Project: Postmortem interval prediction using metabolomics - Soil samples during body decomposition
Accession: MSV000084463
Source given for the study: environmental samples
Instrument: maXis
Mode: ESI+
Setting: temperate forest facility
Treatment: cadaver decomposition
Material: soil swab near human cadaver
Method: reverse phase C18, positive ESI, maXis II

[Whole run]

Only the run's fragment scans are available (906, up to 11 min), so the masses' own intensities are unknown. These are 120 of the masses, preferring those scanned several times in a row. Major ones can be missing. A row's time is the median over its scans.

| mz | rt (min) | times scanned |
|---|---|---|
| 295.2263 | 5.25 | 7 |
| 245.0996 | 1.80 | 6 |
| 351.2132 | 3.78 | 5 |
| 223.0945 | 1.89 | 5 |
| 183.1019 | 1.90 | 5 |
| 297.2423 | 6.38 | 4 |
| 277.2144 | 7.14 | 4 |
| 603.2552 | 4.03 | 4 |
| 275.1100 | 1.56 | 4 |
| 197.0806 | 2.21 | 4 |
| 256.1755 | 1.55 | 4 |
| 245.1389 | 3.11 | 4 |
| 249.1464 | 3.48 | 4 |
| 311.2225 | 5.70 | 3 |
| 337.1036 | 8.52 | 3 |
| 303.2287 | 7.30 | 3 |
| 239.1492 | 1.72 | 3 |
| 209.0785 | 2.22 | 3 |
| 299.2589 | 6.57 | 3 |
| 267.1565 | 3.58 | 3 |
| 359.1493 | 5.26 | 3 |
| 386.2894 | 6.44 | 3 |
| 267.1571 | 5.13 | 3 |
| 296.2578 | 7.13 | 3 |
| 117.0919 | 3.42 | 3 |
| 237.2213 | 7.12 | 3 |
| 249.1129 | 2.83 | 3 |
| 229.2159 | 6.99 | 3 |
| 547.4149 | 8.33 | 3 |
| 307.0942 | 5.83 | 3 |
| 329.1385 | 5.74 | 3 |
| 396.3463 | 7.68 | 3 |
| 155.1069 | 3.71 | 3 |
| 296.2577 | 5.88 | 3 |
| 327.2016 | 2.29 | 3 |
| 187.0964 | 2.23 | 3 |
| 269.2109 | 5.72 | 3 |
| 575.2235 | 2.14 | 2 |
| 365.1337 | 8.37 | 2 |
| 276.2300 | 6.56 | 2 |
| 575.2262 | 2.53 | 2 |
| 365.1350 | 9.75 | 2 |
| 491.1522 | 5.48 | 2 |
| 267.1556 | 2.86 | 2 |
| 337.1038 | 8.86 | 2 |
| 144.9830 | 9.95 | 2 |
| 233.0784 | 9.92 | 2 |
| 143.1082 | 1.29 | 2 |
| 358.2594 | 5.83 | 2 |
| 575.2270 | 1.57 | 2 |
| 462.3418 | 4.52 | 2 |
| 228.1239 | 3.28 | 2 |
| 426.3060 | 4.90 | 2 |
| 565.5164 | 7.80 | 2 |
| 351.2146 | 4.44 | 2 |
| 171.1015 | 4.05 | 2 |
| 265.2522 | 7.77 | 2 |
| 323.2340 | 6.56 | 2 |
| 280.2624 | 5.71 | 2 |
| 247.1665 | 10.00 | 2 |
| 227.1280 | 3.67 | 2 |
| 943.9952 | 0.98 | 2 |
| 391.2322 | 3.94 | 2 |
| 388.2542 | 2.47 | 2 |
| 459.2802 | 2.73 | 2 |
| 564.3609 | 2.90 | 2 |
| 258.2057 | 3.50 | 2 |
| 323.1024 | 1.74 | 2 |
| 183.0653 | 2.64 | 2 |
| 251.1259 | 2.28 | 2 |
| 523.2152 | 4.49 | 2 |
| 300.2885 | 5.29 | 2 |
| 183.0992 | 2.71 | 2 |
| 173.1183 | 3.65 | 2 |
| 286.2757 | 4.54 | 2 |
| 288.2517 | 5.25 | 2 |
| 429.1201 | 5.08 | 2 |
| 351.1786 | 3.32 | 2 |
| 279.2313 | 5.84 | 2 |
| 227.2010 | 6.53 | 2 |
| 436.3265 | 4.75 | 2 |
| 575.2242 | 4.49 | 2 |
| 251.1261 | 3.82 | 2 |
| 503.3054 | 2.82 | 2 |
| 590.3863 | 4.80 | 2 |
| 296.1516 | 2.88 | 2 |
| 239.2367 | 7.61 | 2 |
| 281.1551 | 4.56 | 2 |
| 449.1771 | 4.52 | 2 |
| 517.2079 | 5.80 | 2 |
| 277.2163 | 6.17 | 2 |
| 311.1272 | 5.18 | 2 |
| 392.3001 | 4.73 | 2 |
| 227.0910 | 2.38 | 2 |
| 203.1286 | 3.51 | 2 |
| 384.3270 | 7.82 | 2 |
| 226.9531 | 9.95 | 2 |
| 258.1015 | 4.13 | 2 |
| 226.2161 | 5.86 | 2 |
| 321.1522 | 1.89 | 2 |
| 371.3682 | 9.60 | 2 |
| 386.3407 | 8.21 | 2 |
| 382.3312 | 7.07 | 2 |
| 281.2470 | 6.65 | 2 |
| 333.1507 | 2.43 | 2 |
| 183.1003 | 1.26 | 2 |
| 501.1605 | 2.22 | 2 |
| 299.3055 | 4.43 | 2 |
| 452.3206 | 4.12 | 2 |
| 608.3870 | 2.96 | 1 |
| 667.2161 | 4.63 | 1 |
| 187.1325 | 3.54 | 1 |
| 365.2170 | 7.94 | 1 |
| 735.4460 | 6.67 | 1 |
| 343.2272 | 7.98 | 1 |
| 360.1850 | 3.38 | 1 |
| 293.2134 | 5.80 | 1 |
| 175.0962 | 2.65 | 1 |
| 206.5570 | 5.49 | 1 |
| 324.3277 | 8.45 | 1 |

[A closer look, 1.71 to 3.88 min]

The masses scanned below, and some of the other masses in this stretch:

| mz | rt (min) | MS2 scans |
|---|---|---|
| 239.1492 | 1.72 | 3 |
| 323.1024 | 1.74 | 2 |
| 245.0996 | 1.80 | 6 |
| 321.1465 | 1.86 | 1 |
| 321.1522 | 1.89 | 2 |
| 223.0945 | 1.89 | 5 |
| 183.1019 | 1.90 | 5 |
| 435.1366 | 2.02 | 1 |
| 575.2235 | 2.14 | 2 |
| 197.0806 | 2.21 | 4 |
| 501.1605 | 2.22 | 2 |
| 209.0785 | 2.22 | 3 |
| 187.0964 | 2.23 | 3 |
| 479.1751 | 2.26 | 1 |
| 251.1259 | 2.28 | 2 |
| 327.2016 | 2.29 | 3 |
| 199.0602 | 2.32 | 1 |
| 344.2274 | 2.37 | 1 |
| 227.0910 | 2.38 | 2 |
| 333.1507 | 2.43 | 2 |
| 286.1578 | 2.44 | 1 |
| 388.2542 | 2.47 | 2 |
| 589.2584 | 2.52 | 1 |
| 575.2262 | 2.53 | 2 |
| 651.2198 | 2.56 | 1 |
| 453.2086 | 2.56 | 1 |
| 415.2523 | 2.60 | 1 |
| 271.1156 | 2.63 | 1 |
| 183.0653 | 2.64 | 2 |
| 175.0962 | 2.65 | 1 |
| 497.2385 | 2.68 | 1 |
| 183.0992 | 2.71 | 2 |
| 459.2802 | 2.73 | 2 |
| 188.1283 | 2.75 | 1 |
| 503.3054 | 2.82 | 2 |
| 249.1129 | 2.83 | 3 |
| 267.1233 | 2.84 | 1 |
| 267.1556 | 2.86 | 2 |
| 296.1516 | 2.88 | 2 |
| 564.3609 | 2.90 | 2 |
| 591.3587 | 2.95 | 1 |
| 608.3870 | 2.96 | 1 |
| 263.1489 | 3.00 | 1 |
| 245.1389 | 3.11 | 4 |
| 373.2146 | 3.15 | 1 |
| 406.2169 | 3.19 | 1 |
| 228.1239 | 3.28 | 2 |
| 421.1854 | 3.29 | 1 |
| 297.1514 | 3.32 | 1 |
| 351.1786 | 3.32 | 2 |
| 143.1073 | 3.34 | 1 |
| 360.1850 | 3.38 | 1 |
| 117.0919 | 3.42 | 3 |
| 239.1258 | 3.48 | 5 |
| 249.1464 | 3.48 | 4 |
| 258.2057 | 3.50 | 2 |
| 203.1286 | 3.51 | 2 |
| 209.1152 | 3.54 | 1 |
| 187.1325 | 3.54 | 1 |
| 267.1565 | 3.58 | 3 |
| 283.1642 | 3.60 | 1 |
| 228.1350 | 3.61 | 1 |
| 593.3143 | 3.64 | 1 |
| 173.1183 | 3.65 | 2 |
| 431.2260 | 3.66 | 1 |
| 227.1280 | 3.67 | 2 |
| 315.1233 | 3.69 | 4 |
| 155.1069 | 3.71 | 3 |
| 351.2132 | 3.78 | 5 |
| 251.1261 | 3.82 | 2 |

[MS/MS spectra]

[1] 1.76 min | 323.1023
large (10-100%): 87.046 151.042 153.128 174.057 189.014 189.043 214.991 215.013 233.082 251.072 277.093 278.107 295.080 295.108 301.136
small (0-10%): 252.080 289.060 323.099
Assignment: Losses from the precursor: CO to 295.108. Small ions: 87.046 C4H7O2+.

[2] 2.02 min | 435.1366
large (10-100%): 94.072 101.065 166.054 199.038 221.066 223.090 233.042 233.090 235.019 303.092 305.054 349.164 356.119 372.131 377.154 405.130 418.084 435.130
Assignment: Losses from the precursor: CH2O to 405.130, C5H8O4 to 303.092.

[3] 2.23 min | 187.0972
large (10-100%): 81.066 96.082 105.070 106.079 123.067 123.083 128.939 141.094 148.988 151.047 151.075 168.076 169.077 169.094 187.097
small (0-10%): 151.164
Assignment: The ion is C9H15O4+. This scan alone may not settle the call. Much of the strong signal is not assigned to this ion.

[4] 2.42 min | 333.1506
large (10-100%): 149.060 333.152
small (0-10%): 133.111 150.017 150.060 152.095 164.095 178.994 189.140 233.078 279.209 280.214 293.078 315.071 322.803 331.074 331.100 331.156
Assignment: Best ion formula, uncertain: C18H22NO5+. What was isolated is the M+1 isotope of that ion. Estimated probability 0.68.

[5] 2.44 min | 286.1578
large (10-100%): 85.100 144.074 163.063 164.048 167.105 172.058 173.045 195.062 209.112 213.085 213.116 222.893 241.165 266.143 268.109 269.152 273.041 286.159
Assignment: Small ions: 85.100 C6H13+.

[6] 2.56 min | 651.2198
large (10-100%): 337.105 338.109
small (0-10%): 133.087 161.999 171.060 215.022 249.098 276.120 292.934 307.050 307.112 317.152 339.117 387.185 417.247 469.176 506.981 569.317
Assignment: Best ion formula, uncertain: C36H36NaO10+. Estimated probability 0.83.

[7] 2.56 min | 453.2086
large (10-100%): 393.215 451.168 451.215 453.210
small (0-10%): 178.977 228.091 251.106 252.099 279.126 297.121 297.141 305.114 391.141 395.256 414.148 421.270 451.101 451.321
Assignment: The ion is C18H38KO10+. Another ion of the same compound would help confirm this.

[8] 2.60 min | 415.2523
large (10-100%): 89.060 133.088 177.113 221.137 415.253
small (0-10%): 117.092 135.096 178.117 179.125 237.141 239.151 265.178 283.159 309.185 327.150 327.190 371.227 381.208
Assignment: Level 3: C18H38O10 | [M+H]+ | Nonaethylene glycol or isomer | OCCOCCOCCOCCOCCOCCOCCOCCOCCO. (Organooxygen compounds).
Assigned peaks:
89.060 = C4H9O2+
133.088 = C6H13O3+
177.113 = C8H17O4+
221.137 = C10H21O5+
239.151 = C10H23O6+
371.227 = C16H35O9+
415.253 = precursor

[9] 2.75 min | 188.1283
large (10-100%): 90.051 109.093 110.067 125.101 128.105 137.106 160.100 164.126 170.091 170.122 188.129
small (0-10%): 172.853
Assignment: The ion is C9H18NO3+. This scan alone may not settle the call. Much of the strong signal is not assigned to this ion.

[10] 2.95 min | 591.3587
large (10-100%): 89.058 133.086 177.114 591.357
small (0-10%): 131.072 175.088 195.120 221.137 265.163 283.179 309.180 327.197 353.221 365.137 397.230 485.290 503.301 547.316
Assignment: [M+H]+ of C26H54O14, probably HO-PEG13-OH, OCCOCCOCCOCCOCCOCCOCCOCCOCCOCCOCCOCCOCCO. Estimated probability 0.83. Class: Organooxygen compounds.
Candidates for C26H54O14 [M+H]+, with the chance of each:
HO-PEG13-OH, OCCOCCOCCOCCOCCOCCOCCOCCOCCOCCOCCOCCOCCO 0.83
not listed 0.17
Assigned peaks:
89.058 = C4H9O2+ (piece *CCOCCO)
133.086 = C6H13O3+ (piece *CCOCCOCCO)
177.114 = C8H17O4+ (piece *CCOCCOCCOCCO)
221.137 = C10H21O5+ (piece *CCOCCOCCOCCOCCO)
265.163 = C12H25O6+ (piece *CCOCCOCCOCCOCCOCCO)
485.290 = C22H45O11+ (piece *CCOCCOCCOCCOCCOCCOCCOCCOCCOCCOCCO)
503.301 = C22H47O12+ (piece *OCCOCCOCCOCCOCCOCCOCCOCCOCCOCCOCCO)
591.357 = precursor

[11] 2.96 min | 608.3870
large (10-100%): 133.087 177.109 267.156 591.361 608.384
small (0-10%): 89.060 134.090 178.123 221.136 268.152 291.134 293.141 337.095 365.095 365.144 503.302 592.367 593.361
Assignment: Appears at about the same time as scan 10, and the two masses fit one molecule, C26H54O14, as [M+H]+ there and [M+NH4]+ here. [M+NH4]+ of C26H54O14, probably HO-PEG13-OH, OCCOCCOCCOCCOCCOCCOCCOCCOCCOCCOCCOCCOCCO. Estimated probability 0.77. Class: Organooxygen compounds.
Candidates for C26H54O14 [M+NH4]+, with the chance of each:
HO-PEG13-OH, OCCOCCOCCOCCOCCOCCOCCOCCOCCOCCOCCOCCOCCO 0.77
not listed 0.23
Assigned peaks:
89.060 = C4H9O2+ (piece *CCOCCO)
133.087 = C6H13O3+ (piece *CCOCCOCCO)
178.123 = C11H16NO+
221.136 = C10H21O5+ (piece *CCOCCOCCOCCOCCO)
267.156 = C15H23O4+
291.134 = C20H19O2+
337.095 = C9H21O13+
503.302 = C22H47O12+ (piece *OCCOCCOCCOCCOCCOCCOCCOCCOCCOCCOCCO)
591.361 = C26H55O14+
608.384 = precursor

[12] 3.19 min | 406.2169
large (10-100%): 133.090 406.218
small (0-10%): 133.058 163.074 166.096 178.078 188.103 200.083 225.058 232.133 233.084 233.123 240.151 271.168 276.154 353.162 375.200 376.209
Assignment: Losses from the precursor: CH2O to 376.209.

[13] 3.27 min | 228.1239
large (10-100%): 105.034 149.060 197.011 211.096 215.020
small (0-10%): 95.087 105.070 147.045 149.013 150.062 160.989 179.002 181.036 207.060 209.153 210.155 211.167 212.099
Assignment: [M+NH4]+ of C11H14O4, probably 2-(2-Hydroxyethoxy)ethyl benzoate, O=C(OCCOCCO)c1ccccc1. Estimated probability 0.73. Class: Benzene and substituted derivatives.
Candidates for C11H14O4 [M+NH4]+, with the chance of each:
2-(2-Hydroxyethoxy)ethyl benzoate, O=C(OCCOCCO)c1ccccc1 0.73
not listed 0.27
Assigned peaks:
105.034 = C7H5O+ benzoyl
149.060 = C9H9O2+ (piece *CCOC(=O)c1ccccc1)
211.096 = C11H15O4+

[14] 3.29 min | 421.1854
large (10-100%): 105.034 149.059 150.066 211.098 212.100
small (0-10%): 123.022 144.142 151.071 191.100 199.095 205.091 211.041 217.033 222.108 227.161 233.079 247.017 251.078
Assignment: Appears at about the same time as scan 13, and together they fit one molecule, C11H14O4, as [M+NH4]+ there and [2M+H]+ here. The ion is then C22H29O8+.
Assigned peaks:
105.034 = C7H5O+
149.059 = C9H9O2+
199.095 = C10H15O4+
211.041 = C13H7O3+
211.098 = C11H15O4+

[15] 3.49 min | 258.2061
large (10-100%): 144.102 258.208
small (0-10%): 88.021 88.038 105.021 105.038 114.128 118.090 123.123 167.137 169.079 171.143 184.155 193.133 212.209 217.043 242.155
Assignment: Ion C14H28NO3+, likely [M+H]+ of C14H27NO3; structure open. This scan alone may not settle the call. Estimated probability 0.78.
Assigned peaks:
88.038 = C3H6NO2+
114.128 = C7H16N+
144.102 = C7H14NO2+
258.208 = precursor

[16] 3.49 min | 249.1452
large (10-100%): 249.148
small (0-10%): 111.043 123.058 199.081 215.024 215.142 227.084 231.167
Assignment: Best ion formula, uncertain: C13H22NaO3+. Another ion of the same compound would help confirm this.

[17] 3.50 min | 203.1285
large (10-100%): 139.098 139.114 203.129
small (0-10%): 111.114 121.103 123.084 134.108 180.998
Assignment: The ion is C10H19O4+. This scan alone may not settle the call.

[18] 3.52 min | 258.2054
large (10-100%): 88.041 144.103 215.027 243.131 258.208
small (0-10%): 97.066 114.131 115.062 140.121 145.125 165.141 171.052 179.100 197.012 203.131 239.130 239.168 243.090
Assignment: Best ion formula, uncertain: C14H28NO3+. This scan alone may not settle the call.

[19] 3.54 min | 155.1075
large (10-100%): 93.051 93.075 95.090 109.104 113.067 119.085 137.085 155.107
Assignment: Ion C9H15O2+, likely [M+H]+ of C9H14O2; structure open.

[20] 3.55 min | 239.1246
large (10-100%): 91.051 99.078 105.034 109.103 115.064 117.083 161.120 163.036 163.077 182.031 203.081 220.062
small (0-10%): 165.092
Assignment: The ion is C13H19O4+. This scan alone may not settle the call. Much of the strong signal is not assigned to this ion.

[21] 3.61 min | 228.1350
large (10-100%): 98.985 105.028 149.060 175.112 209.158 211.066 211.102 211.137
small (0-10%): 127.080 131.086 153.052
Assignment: Formula candidates: C8H23NO4P+, score 0.08.

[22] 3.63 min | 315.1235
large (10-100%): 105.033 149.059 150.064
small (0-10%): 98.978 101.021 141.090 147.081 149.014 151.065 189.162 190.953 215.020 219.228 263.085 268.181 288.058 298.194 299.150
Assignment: [M+H]+ of C18H18O5, probably Diethylene glycol dibenzoate, O=C(OCCOCCOC(=O)c1ccccc1)c1ccccc1. Estimated probability 0.87.
Candidates for C18H18O5 [M+H]+, with the chance of each:
Diethylene glycol dibenzoate, O=C(OCCOCCOC(=O)c1ccccc1)c1ccccc1 0.87
not listed 0.13
Assigned peaks:
105.033 = C7H5O+ benzoyl
149.059 = C9H9O2+ (piece *CCOC(=O)c1ccccc1)

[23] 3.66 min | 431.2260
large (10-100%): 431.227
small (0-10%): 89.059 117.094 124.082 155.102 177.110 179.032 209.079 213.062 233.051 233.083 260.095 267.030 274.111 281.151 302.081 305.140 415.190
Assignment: Small ions: 89.059 C4H9O2+.

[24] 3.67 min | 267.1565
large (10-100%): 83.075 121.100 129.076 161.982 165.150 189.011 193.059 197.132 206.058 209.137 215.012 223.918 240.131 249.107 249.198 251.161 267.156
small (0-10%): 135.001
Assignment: Best ion formula, uncertain: C15H23O4+. This scan alone may not settle the call.

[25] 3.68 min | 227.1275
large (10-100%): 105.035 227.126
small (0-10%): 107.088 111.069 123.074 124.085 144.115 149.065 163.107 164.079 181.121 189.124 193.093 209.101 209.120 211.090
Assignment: Best ion formula, uncertain: C12H19O4+. This scan alone may not settle the call.

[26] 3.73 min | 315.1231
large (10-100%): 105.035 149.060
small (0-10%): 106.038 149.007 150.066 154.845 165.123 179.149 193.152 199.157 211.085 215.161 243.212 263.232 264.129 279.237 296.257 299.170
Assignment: [M+H]+ of C18H18O5, probably Diethylene glycol dibenzoate, O=C(OCCOCCOC(=O)c1ccccc1)c1ccccc1. This scan alone may not settle the call. Estimated probability 0.81.
Candidates for C18H18O5 [M+H]+, with the chance of each:
Diethylene glycol dibenzoate, O=C(OCCOCCOC(=O)c1ccccc1)c1ccccc1 0.81
not listed 0.19
Assigned peaks:
149.060 = C9H9O2+ (piece *CCOC(=O)c1ccccc1)

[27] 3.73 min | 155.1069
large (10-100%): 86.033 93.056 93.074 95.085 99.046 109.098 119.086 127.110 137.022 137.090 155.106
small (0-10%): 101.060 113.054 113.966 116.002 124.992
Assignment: Ion C9H15O2+, likely [M+H]+ of C9H14O2; structure open. This scan alone may not settle the call. Estimated probability 0.75.
Candidates for C9H14O2 [M+H]+, with the chance of each:
Octahydrocoumarin, trans-(-)-, O=C1CCC2CCCCC2O1 0.16
5-pent-4-enyloxolan-2-one, C=CCCCC1CCC(=O)O1 0.04
Godecke, O=C1CC2(CCCCC2)CO1 0.03
not listed 0.77
Assigned peaks:
95.085 = C7H11+
99.046 = C5H7O2+
101.060 = C5H9O2+
119.086 = C9H11+
127.110 = C8H15O+
155.106 = precursor

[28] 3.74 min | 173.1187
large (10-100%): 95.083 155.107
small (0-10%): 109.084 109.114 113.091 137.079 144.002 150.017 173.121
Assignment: Ion C9H17O3+, likely [M+H]+ of C9H16O3; structure open. This scan alone may not settle the call. Estimated probability 0.82.
Candidates for C9H16O3 [M+H]+, with the chance of each:
Hexacyclonate, O=C(O)CC1(CO)CCCCC1 0.23
8-oxo-nonanoic acid, CC(=O)CCCCCCC(=O)O 0.04
4-oxononanoic acid, CCCCCC(=O)CCC(=O)O 0.03
not listed 0.70
Assigned peaks:
155.107 = C9H15O2+

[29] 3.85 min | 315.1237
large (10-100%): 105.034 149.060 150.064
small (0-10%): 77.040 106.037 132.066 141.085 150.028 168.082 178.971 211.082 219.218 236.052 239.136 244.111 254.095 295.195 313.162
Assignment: [M+H]+ of C18H18O5, probably Diethylene glycol dibenzoate, O=C(OCCOCCOC(=O)c1ccccc1)c1ccccc1. Estimated probability 0.86.
Candidates for C18H18O5 [M+H]+, with the chance of each:
Diethylene glycol dibenzoate, O=C(OCCOCCOC(=O)c1ccccc1)c1ccccc1 0.86
not listed 0.14
Assigned peaks:
105.034 = C7H5O+ benzoyl
149.060 = C9H9O2+ (piece *CCOC(=O)c1ccccc1)

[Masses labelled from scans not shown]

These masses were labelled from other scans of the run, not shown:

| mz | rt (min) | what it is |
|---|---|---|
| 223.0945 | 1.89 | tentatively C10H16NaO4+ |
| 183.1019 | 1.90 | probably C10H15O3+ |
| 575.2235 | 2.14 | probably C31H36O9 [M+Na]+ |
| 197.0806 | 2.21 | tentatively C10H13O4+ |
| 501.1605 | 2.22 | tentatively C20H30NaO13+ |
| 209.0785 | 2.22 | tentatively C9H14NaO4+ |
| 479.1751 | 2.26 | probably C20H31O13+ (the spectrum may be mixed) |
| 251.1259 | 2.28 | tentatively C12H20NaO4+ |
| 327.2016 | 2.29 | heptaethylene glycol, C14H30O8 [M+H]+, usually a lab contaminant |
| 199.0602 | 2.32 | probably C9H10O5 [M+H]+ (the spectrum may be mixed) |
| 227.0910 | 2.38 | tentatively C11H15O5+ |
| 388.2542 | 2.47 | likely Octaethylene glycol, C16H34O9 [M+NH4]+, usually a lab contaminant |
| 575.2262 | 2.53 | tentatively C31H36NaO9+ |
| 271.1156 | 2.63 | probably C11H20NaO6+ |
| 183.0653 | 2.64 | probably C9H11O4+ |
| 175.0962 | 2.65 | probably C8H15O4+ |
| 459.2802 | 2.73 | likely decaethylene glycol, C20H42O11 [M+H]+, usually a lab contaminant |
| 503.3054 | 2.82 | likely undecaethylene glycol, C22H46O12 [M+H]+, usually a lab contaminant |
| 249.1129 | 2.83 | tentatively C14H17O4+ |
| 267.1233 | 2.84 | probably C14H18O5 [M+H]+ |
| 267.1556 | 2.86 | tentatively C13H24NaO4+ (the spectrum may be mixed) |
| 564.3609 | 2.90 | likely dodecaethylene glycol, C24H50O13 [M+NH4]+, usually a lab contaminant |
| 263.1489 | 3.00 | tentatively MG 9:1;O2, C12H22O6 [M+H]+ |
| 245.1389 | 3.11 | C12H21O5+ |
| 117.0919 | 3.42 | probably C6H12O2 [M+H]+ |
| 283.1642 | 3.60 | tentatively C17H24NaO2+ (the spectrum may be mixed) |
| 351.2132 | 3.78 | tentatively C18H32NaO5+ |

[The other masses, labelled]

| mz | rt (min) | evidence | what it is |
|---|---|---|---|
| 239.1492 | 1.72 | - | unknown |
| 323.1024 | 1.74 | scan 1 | unknown |
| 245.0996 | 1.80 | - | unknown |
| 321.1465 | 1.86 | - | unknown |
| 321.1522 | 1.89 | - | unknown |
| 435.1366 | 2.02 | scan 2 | unknown |
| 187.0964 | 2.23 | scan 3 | probably C9H15O4+ (the spectrum may be mixed) |
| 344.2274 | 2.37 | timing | probably [M+NH4]+ of the molecule that gives 327.2016 (heptaethylene glycol), usually a lab contaminant |
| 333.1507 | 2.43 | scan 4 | perhaps an isotope peak of C18H22NO5+ |
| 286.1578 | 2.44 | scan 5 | unknown |
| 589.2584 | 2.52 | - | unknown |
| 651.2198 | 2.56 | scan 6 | tentatively C36H36NaO10+ |
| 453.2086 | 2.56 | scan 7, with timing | probably [M+K]+ of the molecule that gives 415.2523 (tentatively Nonaethylene glycol or an isomer), usually a lab contaminant |
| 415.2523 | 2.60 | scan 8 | tentatively Nonaethylene glycol or an isomer, C18H38O10 [M+H]+, usually a lab contaminant |
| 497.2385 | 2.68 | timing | probably [M+K]+ of the molecule that gives 459.2802 (likely decaethylene glycol), usually a lab contaminant |
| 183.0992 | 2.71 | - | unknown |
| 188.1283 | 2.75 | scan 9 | probably C9H18NO3+ (the spectrum may be mixed) |
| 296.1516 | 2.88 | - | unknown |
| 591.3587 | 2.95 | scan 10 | likely HO-PEG13-OH, C26H54O14 [M+H]+, usually a lab contaminant |
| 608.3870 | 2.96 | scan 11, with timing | probably [M+NH4]+ of the molecule that gives 591.3587 (likely HO-PEG13-OH), usually a lab contaminant |
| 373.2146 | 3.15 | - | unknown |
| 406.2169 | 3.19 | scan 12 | unknown |
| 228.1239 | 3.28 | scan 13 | likely 2-(2-Hydroxyethoxy)ethyl benzoate, C11H14O4 [M+NH4]+, usually a lab contaminant |
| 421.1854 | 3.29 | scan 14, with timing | probably [2M+H]+ of the molecule that gives 228.1239 (likely 2-(2-Hydroxyethoxy)ethyl benzoate), usually a lab contaminant |
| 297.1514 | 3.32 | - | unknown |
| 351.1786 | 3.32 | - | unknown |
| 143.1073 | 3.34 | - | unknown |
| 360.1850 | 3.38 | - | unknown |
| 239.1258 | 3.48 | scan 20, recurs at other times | probably C13H19O4+ (the spectrum may be mixed) (perhaps background, or a peak's tail) |
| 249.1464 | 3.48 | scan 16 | tentatively C13H22NaO3+ |
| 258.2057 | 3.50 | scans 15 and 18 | probably C14H27NO3 [M+H]+ |
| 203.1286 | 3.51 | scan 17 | probably C10H19O4+ |
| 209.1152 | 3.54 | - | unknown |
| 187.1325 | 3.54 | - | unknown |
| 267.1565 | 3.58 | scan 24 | tentatively C15H23O4+ |
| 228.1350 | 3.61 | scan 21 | unknown |
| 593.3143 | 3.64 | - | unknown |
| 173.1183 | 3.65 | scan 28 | probably C9H16O3 [M+H]+ |
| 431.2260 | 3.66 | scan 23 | unknown |
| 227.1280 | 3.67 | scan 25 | tentatively C12H19O4+ |
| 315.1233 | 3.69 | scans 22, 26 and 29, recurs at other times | likely Diethylene glycol dibenzoate, C18H18O5 [M+H]+, usually a lab contaminant (perhaps background, or a peak's tail) |
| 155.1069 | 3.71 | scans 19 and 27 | probably C9H14O2 [M+H]+ |
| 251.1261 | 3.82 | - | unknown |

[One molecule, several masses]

- At 2.29 min, 2 masses probably come from one molecule, heptaethylene glycol (C14H30O8), usually a lab contaminant: 327.2016 [M+H]+ and 344.2274 [M+NH4]+.
- At 2.60 min, 2 masses probably come from one molecule, tentatively Nonaethylene glycol or an isomer (C18H38O10), usually a lab contaminant: 415.2523 [M+H]+ and 453.2086 [M+K]+.
- At 2.73 min, 2 masses probably come from one molecule, likely decaethylene glycol (C20H42O11), usually a lab contaminant: 459.2802 [M+H]+ and 497.2385 [M+K]+.
- At 2.95 min, 2 masses probably come from one molecule, likely HO-PEG13-OH (C26H54O14), usually a lab contaminant: 591.3587 [M+H]+ and 608.3870 [M+NH4]+.
- At 3.28 min, 2 masses probably come from one molecule, likely 2-(2-Hydroxyethoxy)ethyl benzoate (C11H14O4), usually a lab contaminant: 228.1239 [M+NH4]+ and 421.1854 [2M+H]+.